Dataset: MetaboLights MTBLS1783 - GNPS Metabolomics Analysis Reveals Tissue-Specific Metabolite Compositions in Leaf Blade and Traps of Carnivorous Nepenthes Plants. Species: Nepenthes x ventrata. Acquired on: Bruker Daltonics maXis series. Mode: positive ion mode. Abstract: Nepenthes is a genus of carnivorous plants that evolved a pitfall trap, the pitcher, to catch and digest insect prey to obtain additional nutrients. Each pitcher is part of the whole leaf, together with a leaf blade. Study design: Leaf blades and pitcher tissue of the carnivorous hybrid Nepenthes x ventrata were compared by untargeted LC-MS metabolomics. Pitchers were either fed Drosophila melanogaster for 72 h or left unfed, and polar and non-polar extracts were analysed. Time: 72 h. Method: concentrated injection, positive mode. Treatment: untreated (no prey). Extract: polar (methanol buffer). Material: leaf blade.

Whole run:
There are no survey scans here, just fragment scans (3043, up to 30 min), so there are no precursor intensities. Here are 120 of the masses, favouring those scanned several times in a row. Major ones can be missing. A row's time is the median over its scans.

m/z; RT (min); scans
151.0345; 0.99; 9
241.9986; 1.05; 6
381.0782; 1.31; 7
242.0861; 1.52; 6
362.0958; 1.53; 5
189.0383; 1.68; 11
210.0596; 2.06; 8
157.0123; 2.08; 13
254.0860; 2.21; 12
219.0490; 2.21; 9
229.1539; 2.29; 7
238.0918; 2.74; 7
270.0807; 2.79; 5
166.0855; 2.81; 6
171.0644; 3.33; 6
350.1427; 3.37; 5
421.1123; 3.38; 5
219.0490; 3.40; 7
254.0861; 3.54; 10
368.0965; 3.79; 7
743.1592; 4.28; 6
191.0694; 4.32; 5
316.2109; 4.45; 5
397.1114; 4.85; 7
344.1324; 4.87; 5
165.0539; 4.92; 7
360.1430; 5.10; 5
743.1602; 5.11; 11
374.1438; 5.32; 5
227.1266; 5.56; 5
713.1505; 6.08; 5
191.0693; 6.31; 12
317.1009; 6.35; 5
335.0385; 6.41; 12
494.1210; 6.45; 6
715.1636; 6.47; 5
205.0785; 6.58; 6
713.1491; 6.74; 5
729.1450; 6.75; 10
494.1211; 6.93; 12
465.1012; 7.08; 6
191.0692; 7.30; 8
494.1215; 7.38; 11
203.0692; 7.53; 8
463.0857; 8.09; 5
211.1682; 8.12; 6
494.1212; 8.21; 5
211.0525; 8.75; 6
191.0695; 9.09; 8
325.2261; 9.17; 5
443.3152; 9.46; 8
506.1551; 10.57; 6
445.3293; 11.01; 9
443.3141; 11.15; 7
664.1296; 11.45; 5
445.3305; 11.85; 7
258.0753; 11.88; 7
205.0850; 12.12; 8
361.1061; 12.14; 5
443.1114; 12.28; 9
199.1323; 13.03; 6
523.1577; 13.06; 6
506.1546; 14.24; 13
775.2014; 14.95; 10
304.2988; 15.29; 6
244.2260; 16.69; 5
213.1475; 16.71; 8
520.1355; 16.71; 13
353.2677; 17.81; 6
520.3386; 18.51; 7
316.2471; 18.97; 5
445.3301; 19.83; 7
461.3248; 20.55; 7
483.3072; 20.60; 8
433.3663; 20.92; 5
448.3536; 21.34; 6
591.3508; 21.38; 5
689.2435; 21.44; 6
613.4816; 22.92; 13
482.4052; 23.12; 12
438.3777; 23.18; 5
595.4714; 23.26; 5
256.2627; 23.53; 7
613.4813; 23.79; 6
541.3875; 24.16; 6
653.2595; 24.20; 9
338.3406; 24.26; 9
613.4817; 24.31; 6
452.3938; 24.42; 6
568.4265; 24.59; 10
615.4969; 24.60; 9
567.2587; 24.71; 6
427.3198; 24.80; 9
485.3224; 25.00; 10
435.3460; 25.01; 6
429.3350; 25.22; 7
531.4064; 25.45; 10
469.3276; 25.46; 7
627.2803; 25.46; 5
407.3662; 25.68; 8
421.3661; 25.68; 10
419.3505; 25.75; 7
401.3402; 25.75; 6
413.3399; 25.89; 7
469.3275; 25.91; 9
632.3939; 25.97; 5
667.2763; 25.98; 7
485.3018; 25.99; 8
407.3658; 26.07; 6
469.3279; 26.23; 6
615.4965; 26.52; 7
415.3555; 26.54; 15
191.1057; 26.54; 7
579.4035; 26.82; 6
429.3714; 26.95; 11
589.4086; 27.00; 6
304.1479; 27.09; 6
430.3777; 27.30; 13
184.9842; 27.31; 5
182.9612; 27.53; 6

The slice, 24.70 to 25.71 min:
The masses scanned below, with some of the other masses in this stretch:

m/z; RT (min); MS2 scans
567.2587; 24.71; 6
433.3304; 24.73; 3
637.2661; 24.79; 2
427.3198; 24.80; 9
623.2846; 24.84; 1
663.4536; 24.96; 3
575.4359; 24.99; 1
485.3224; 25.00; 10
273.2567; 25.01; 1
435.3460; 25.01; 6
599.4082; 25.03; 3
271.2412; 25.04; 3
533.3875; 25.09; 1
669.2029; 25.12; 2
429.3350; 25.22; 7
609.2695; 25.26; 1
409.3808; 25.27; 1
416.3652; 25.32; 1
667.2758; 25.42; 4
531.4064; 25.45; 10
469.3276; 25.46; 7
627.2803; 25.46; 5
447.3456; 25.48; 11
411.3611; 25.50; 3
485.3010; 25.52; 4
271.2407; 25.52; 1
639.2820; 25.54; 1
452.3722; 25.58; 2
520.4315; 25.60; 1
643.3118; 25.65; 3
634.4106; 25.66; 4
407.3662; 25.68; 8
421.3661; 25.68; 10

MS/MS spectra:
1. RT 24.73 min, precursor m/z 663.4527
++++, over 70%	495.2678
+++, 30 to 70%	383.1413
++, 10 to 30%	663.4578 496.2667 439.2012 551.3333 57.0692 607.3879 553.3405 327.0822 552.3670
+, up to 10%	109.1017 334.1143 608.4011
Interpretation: Ion formula C42H64O4P+; adduct and structure open.

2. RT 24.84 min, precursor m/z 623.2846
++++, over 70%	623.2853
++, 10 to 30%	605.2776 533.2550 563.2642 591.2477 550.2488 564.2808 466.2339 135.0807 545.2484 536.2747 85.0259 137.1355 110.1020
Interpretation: Precursor loses C2H4O2 to 563.2642.

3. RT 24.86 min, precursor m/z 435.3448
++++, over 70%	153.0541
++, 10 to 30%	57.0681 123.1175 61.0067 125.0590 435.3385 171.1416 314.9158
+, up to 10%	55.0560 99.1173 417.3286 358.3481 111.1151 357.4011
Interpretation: Ion formula C27H47O4+; adduct and structure open. (p = 0.97).
Peaks: 99.1173: C7H15+; 125.0590: C7H9O2+; 153.0541: C8H9O3+

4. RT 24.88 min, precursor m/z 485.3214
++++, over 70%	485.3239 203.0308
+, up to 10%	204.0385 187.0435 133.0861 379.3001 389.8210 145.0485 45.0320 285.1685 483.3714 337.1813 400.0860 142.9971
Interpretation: Ion formula C28H46NaO5+; adduct and structure open. This ion alone may not settle the call. (p = 0.97).
Peaks: 145.0485: C6H9O4+; 203.0308: C9H8NaO4+; 285.1685: C15H25O5+; 485.3239: C28H46NaO5+ precursor

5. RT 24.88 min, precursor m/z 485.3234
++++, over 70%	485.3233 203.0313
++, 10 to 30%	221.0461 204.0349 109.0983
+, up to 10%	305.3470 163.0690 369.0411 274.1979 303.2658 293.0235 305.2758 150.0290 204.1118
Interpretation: Ion formula C28H46NaO5+; adduct and structure open. This ion alone may not settle the call. (p = 0.92).
Peaks: 203.0313: C9H8NaO4+; 485.3233: C28H46NaO5+ precursor

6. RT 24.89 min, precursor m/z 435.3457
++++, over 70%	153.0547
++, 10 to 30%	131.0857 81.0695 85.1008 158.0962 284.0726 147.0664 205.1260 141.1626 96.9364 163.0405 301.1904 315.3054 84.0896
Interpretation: Ion formula C27H47O4+; adduct and structure open. (p = 0.90).
Peaks: 81.0695: C6H9+; 85.1008: C6H13+; 131.0857: C10H11+; 141.1626: C10H21+; 153.0547: C8H9O3+

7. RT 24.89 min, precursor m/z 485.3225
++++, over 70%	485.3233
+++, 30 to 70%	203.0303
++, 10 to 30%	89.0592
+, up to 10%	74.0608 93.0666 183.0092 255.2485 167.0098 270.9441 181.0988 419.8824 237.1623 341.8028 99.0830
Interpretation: Ion formula C28H46NaO5+; adduct and structure open. This ion alone may not settle the call. (p = 0.97).
Peaks: 203.0303: C9H8NaO4+; 237.1623: C18H21+; 485.3233: C28H46NaO5+ precursor

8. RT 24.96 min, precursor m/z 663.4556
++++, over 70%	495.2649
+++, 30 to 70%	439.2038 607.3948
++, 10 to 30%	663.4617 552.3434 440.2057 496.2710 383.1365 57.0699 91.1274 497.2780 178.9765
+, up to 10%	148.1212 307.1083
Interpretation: Precursor loses C4H8 to 607.3948. Low-mass fragments fit 57.0699 C4H9+.

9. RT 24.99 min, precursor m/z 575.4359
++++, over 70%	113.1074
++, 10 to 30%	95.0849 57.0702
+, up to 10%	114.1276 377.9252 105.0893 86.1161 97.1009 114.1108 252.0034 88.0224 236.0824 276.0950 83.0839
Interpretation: Low-mass fragments fit 114.1276 C7H16N+, 113.1074 C6H13N2+, 97.1009 C7H13+, 95.0849 C7H11+, 57.0702 C4H9+.

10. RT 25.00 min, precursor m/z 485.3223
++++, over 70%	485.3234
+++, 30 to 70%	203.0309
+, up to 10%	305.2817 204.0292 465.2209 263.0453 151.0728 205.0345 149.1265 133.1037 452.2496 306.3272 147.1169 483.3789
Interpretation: Ion formula C28H46NaO5+; adduct and structure open. This ion alone may not settle the call. (p = 0.95).
Peaks: 147.1169: C11H15+; 151.0728: C7H12NaO2+; 203.0309: C9H8NaO4+; 485.3234: C28H46NaO5+ precursor

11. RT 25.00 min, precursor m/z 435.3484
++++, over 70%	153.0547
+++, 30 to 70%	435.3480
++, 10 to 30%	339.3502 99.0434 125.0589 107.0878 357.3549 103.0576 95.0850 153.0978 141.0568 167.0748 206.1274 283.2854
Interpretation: Low-mass fragments fit 153.0547 C8H9O3+, 95.0850 C7H11+. Ranked ion formulas (unconfirmed): C24H51O4S+ 0.21.

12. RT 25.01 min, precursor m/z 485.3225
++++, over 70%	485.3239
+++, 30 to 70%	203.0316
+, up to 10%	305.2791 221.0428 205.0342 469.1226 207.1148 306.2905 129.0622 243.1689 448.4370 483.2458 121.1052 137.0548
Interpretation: Ion formula C28H46NaO5+; adduct and structure open. This ion alone may not settle the call. (p = 0.94).
Peaks: 203.0316: C9H8NaO4+; 305.2791: C19H38NaO+ (loss of C9H8O4); 485.3239: C28H46NaO5+ precursor

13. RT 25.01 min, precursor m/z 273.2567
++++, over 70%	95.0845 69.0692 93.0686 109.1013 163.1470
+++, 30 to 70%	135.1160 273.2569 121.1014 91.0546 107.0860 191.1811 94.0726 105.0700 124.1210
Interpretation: Ion formula C20H33+; adduct and structure open. (p = 1.00).
Peaks: 69.0692: C5H9+; 91.0546: C7H7+ (loss of C13H26); 93.0686: C7H9+ (loss of C13H24); 95.0845: C7H11+ (loss of C13H22); 105.0700: C8H9+ (loss of C12H24); 107.0860: C8H11+ (loss of C12H22); 109.1013: C8H13+ (loss of C12H20); 121.1014: C9H13+ (loss of C11H20); 135.1160: C10H15+ (loss of C10H18); 163.1470: C12H19+ (loss of C8H14); 273.2569: C20H33+ precursor

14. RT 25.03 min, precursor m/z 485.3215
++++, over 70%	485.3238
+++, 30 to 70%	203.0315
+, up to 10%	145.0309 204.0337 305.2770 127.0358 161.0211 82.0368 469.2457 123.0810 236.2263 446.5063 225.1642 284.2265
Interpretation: Ion formula C28H46NaO5+; adduct and structure open. This ion alone may not settle the call. (p = 0.96).
Peaks: 127.0358: C4H8NaO3+; 161.0211: C7H6NaO3+; 203.0315: C9H8NaO4+; 485.3238: C28H46NaO5+ precursor

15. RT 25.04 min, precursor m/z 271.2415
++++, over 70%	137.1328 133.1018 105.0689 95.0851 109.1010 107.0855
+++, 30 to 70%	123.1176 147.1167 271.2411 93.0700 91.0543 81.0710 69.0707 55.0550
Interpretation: Ion formula C20H31+; adduct and structure open. (p = 1.00).
Peaks: 91.0543: C7H7+ (loss of C13H24); 93.0700: C7H9+ (loss of C13H22); 95.0851: C7H11+ (loss of C13H20); 105.0689: C8H9+ (loss of C12H22); 107.0855: C8H11+ (loss of C12H20); 109.1010: C8H13+ (loss of C12H18); 137.1328: C10H17+ (loss of C10H14); 147.1167: C11H15+ (loss of C9H16); 271.2411: C20H31+ precursor

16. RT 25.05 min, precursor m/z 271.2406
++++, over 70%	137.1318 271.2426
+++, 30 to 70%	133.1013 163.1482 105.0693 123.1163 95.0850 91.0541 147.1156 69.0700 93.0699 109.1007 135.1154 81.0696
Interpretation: Ion formula C20H31+; adduct and structure open. (p = 1.00).
Peaks: 69.0700: C5H9+; 81.0696: C6H9+ (loss of C14H22); 91.0541: C7H7+ (loss of C13H24); 93.0699: C7H9+ (loss of C13H22); 95.0850: C7H11+ (loss of C13H20); 105.0693: C8H9+ (loss of C12H22); 109.1007: C8H13+ (loss of C12H18); 123.1163: C9H15+ (loss of C11H16); 133.1013: C10H13+ (loss of C10H18); 135.1154: C10H15+ (loss of C10H16); 137.1318: C10H17+ (loss of C10H14); 147.1156: C11H15+ (loss of C9H16); 163.1482: C12H19+ (loss of C8H12); 271.2426: C20H31+ precursor

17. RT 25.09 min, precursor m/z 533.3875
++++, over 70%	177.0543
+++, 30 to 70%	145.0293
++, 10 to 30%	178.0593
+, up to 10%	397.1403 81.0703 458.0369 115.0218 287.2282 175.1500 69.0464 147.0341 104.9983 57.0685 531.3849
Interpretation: Low-mass fragments fit 81.0703 C6H9+.

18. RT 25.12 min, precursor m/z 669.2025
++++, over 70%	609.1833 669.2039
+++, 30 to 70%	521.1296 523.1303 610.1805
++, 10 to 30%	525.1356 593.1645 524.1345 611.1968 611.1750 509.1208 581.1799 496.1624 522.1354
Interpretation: Precursor loses C2H4O2 to 609.1833.

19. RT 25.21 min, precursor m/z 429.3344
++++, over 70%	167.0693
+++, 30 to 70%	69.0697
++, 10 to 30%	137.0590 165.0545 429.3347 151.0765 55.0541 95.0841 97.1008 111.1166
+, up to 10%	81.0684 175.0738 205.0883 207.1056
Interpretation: Ion formula C28H45O3+; adduct and structure open. (p = 0.99).
Peaks: 55.0541: C4H7+; 69.0697: C5H9+; 97.1008: C7H13+; 111.1166: C8H15+; 137.0590: C8H9O2+; 165.0545: C9H9O3+; 167.0693: C9H11O3+; 175.0738: C11H11O2+; 429.3347: C28H45O3+ precursor

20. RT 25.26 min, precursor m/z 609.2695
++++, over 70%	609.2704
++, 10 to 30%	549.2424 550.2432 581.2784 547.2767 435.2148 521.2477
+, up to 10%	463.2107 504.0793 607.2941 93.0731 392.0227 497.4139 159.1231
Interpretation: Precursor loses C6H10O4 to 463.2107. Low-mass fragments fit 159.1231 C6H15N4O+.

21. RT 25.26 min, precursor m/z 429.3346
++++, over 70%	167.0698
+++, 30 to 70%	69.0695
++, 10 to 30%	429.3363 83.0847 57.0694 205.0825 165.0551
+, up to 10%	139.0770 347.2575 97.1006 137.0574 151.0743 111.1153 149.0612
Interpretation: Ion formula C28H45O3+; adduct and structure open. (p = 0.99). Class: Prenol lipids.
Peaks: 57.0694: C4H9+; 69.0695: C5H9+; 83.0847: C6H11+; 97.1006: C7H13+; 151.0743: C9H11O2+; 167.0698: C9H11O3+; 347.2575: C22H35O3+ (loss of C6H10); 429.3363: C28H45O3+ precursor

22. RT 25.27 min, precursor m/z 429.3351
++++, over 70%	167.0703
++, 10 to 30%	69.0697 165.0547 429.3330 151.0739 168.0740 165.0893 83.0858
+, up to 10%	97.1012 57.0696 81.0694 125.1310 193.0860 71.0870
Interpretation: Ion formula C28H45O3+; adduct and structure open. (p = 0.99). Class: Prenol lipids.
Peaks: 57.0696: C4H9+; 69.0697: C5H9+; 81.0694: C6H9+; 83.0858: C6H11+; 97.1012: C7H13+; 125.1310: C9H17+; 151.0739: C9H11O2+; 165.0547: C9H9O3+; 167.0703: C9H11O3+; 193.0860: C11H13O3+; 429.3330: C28H45O3+ precursor

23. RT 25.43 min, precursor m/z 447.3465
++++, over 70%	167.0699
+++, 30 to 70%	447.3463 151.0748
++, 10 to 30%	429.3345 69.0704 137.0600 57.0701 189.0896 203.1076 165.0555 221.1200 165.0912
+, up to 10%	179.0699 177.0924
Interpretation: Ion formula C28H47O4+; adduct and structure open. (p = 0.91).
Peaks: 57.0701: C4H9+; 69.0704: C5H9+; 137.0600: C8H9O2+; 151.0748: C9H11O2+; 165.0912: C10H13O2+; 167.0699: C9H11O3+; 179.0699: C10H11O3+; 189.0896: C12H13O2+; 429.3345: C28H45O3+ (loss of H2O); 447.3463: C28H47O4+ precursor

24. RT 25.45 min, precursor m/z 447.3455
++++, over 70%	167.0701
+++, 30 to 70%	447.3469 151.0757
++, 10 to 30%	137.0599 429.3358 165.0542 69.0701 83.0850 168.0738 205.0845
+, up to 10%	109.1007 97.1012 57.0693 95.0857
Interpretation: Ion formula C28H47O4+; adduct and structure open. (p = 0.91).
Peaks: 57.0693: C4H9+; 69.0701: C5H9+; 83.0850: C6H11+; 95.0857: C7H11+; 97.1012: C7H13+; 109.1007: C8H13+; 137.0599: C8H9O2+; 151.0757: C9H11O2+; 165.0542: C9H9O3+; 167.0701: C9H11O3+; 205.0845: C12H13O3+; 429.3358: C28H45O3+ (loss of H2O); 447.3469: C28H47O4+ precursor

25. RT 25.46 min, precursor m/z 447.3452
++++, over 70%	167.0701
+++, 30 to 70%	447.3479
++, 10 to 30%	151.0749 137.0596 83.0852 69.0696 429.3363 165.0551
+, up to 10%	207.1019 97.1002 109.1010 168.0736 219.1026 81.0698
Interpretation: Ion formula C28H47O4+; adduct and structure open. (p = 0.91).
Peaks: 69.0696: C5H9+; 81.0698: C6H9+; 83.0852: C6H11+; 97.1002: C7H13+; 109.1010: C8H13+; 137.0596: C8H9O2+; 151.0749: C9H11O2+; 167.0701: C9H11O3+; 429.3363: C28H45O3+ (loss of H2O); 447.3479: C28H47O4+ precursor

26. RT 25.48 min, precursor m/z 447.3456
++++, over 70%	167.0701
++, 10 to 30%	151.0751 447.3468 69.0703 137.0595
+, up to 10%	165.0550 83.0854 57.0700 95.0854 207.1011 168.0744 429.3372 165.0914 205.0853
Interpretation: Ion formula C28H47O4+; adduct and structure open. (p = 0.91).
Peaks: 57.0700: C4H9+; 69.0703: C5H9+; 83.0854: C6H11+; 95.0854: C7H11+; 137.0595: C8H9O2+; 151.0751: C9H11O2+; 165.0550: C9H9O3+; 167.0701: C9H11O3+; 205.0853: C12H13O3+; 207.1011: C12H15O3+; 447.3468: C28H47O4+ precursor

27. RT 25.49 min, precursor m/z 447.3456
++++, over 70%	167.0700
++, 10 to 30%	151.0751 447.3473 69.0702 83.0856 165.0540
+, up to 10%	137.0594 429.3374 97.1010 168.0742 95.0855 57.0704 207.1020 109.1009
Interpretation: Ion formula C28H47O4+; adduct and structure open. (p = 0.91).
Peaks: 57.0704: C4H9+; 69.0702: C5H9+; 83.0856: C6H11+; 95.0855: C7H11+; 97.1010: C7H13+; 109.1009: C8H13+; 137.0594: C8H9O2+; 151.0751: C9H11O2+; 165.0540: C9H9O3+; 167.0700: C9H11O3+; 447.3473: C28H47O4+ precursor

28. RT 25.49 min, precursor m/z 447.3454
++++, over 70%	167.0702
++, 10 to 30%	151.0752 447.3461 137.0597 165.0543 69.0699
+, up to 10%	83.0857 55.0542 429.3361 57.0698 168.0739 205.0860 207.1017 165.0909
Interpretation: Ion formula C28H47O4+; adduct and structure open. (p = 0.91).
Peaks: 55.0542: C4H7+; 57.0698: C4H9+; 69.0699: C5H9+; 83.0857: C6H11+; 137.0597: C8H9O2+; 151.0752: C9H11O2+; 165.0543: C9H9O3+; 165.0909: C10H13O2+; 167.0702: C9H11O3+; 205.0860: C12H13O3+; 207.1017: C12H15O3+; 429.3361: C28H45O3+ (loss of H2O); 447.3461: C28H47O4+ precursor

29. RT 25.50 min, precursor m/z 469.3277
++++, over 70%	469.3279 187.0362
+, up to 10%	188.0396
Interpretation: Tentative composition C30H45O4+. A better scan would help confirm this.

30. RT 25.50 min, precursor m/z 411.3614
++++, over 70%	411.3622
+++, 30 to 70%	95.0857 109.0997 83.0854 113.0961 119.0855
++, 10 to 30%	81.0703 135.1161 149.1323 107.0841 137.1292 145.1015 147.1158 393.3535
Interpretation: Ion formula C29H47O+; adduct and structure open. (p = 0.95).
Peaks: 81.0703: C6H9+; 83.0854: C6H11+; 95.0857: C7H11+; 107.0841: C8H11+; 113.0961: C7H13O+; 119.0855: C9H11+; 135.1161: C10H15+; 145.1015: C11H13+; 147.1158: C11H15+; 149.1323: C11H17+; 411.3622: C29H47O+ precursor

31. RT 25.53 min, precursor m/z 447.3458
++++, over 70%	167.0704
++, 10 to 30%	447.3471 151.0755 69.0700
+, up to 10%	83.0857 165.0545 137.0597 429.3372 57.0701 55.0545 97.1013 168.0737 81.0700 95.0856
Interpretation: Ion formula C28H47O4+; adduct and structure open. (p = 0.91).
Peaks: 55.0545: C4H7+; 57.0701: C4H9+; 69.0700: C5H9+; 81.0700: C6H9+; 83.0857: C6H11+; 95.0856: C7H11+; 97.1013: C7H13+; 137.0597: C8H9O2+; 151.0755: C9H11O2+; 165.0545: C9H9O3+; 167.0704: C9H11O3+; 447.3471: C28H47O4+ precursor

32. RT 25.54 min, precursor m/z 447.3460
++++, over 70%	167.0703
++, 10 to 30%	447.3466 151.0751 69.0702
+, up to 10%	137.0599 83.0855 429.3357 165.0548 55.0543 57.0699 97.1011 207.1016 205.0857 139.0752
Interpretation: Ion formula C28H47O4+; adduct and structure open. (p = 0.91).
Peaks: 55.0543: C4H7+; 57.0699: C4H9+; 69.0702: C5H9+; 83.0855: C6H11+; 97.1011: C7H13+; 137.0599: C8H9O2+; 139.0752: C8H11O2+; 151.0751: C9H11O2+; 165.0548: C9H9O3+; 167.0703: C9H11O3+; 205.0857: C12H13O3+; 207.1016: C12H15O3+; 429.3357: C28H45O3+ (loss of H2O); 447.3466: C28H47O4+ precursor

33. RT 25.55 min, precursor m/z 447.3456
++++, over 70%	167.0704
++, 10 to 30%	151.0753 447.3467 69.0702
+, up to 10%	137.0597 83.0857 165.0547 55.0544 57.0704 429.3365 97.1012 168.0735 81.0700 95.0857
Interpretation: Ion formula C28H47O4+; adduct and structure open. (p = 0.91).
Peaks: 55.0544: C4H7+; 57.0704: C4H9+; 69.0702: C5H9+; 81.0700: C6H9+; 83.0857: C6H11+; 95.0857: C7H11+; 97.1012: C7H13+; 137.0597: C8H9O2+; 151.0753: C9H11O2+; 165.0547: C9H9O3+; 167.0704: C9H11O3+; 429.3365: C28H45O3+ (loss of H2O); 447.3467: C28H47O4+ precursor

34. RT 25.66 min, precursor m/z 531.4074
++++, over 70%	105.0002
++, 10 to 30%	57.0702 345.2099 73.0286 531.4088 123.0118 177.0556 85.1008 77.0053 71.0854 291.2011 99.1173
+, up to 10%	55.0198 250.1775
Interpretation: Ion C30H59O5S+, likely [M+H]+ of C30H58O5S; structure open. (p = 0.92). Class: Carboxylic acids and derivatives.
Peaks: 57.0702: C4H9+; 71.0854: C5H11+; 73.0286: C3H5O2+; 77.0053: C2H5OS+; 85.1008: C6H13+; 99.1173: C7H15+; 105.0002: C3H5O2S+; 531.4088: C30H59O5S+ precursor

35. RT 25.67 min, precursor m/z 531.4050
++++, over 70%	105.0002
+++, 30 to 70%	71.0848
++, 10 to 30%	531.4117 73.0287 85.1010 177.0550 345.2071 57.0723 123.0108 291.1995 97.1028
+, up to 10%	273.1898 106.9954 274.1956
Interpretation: Ion C30H59O5S+, likely [M+H]+ of C30H58O5S; structure open. (p = 0.93). Class: Carboxylic acids and derivatives.
Peaks: 71.0848: C5H11+; 73.0287: C3H5O2+; 85.1010: C6H13+; 105.0002: C3H5O2S+; 123.0108: C3H7O3S+; 345.2071: C18H33O4S+ (loss of C12H26O); 531.4117: C30H59O5S+ precursor

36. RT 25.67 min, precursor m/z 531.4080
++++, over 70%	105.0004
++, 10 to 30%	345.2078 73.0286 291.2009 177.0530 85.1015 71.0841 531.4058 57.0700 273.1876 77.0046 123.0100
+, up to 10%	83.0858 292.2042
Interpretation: Level 3: C30H58O5S | [M+H]+ | CCCCCCCCCCCCOC(=O)CCSCCC(=O)OCCCCCCC(O)CCCCC or isomer Chain isomers are possible. Class: Carboxylic acids and derivatives.
Peaks: 73.0286: C3H5O2+; 77.0046: C2H5OS+; 83.0858: C6H11+; 85.1015: C6H13+; 105.0004: C3H5O2S+; 123.0100: C3H7O3S+; 273.1876: C15H29O2S+; 345.2078: C18H33O4S+ (loss of C12H26O); 531.4058: C30H59O5S+ precursor

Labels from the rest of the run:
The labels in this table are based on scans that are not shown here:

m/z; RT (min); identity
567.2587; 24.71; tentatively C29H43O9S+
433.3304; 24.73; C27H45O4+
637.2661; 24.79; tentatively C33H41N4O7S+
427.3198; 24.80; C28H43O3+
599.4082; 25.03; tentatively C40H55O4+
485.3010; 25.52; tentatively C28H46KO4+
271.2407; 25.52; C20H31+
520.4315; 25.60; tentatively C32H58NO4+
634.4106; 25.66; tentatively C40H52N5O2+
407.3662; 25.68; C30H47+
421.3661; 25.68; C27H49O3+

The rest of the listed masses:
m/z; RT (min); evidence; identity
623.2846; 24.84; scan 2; unknown
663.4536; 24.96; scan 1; probably C42H64O4P+
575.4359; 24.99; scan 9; unknown
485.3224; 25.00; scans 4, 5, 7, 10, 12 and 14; probably C28H46NaO5+
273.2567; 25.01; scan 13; C20H33+
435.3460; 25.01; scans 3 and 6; C27H47O4+
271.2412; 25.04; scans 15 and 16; C20H31+
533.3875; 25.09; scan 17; unknown
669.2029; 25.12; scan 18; unknown
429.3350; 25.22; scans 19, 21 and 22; C28H45O3+
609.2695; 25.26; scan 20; unknown
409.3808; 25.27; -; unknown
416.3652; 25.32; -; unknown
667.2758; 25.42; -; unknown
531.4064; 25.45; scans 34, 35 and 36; tentatively CCCCCCCCCCCCOC(=O)CCSCCC(=O)OCCCCCCC(O)CCCCC or an isomer, C30H58O5S [M+H]+, usually a lab contaminant
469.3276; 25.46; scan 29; tentatively C30H45O4+
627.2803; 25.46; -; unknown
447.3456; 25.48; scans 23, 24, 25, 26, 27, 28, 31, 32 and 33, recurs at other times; C28H47O4+ (perhaps background, or a peak's tail)
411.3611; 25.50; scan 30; C29H47O+
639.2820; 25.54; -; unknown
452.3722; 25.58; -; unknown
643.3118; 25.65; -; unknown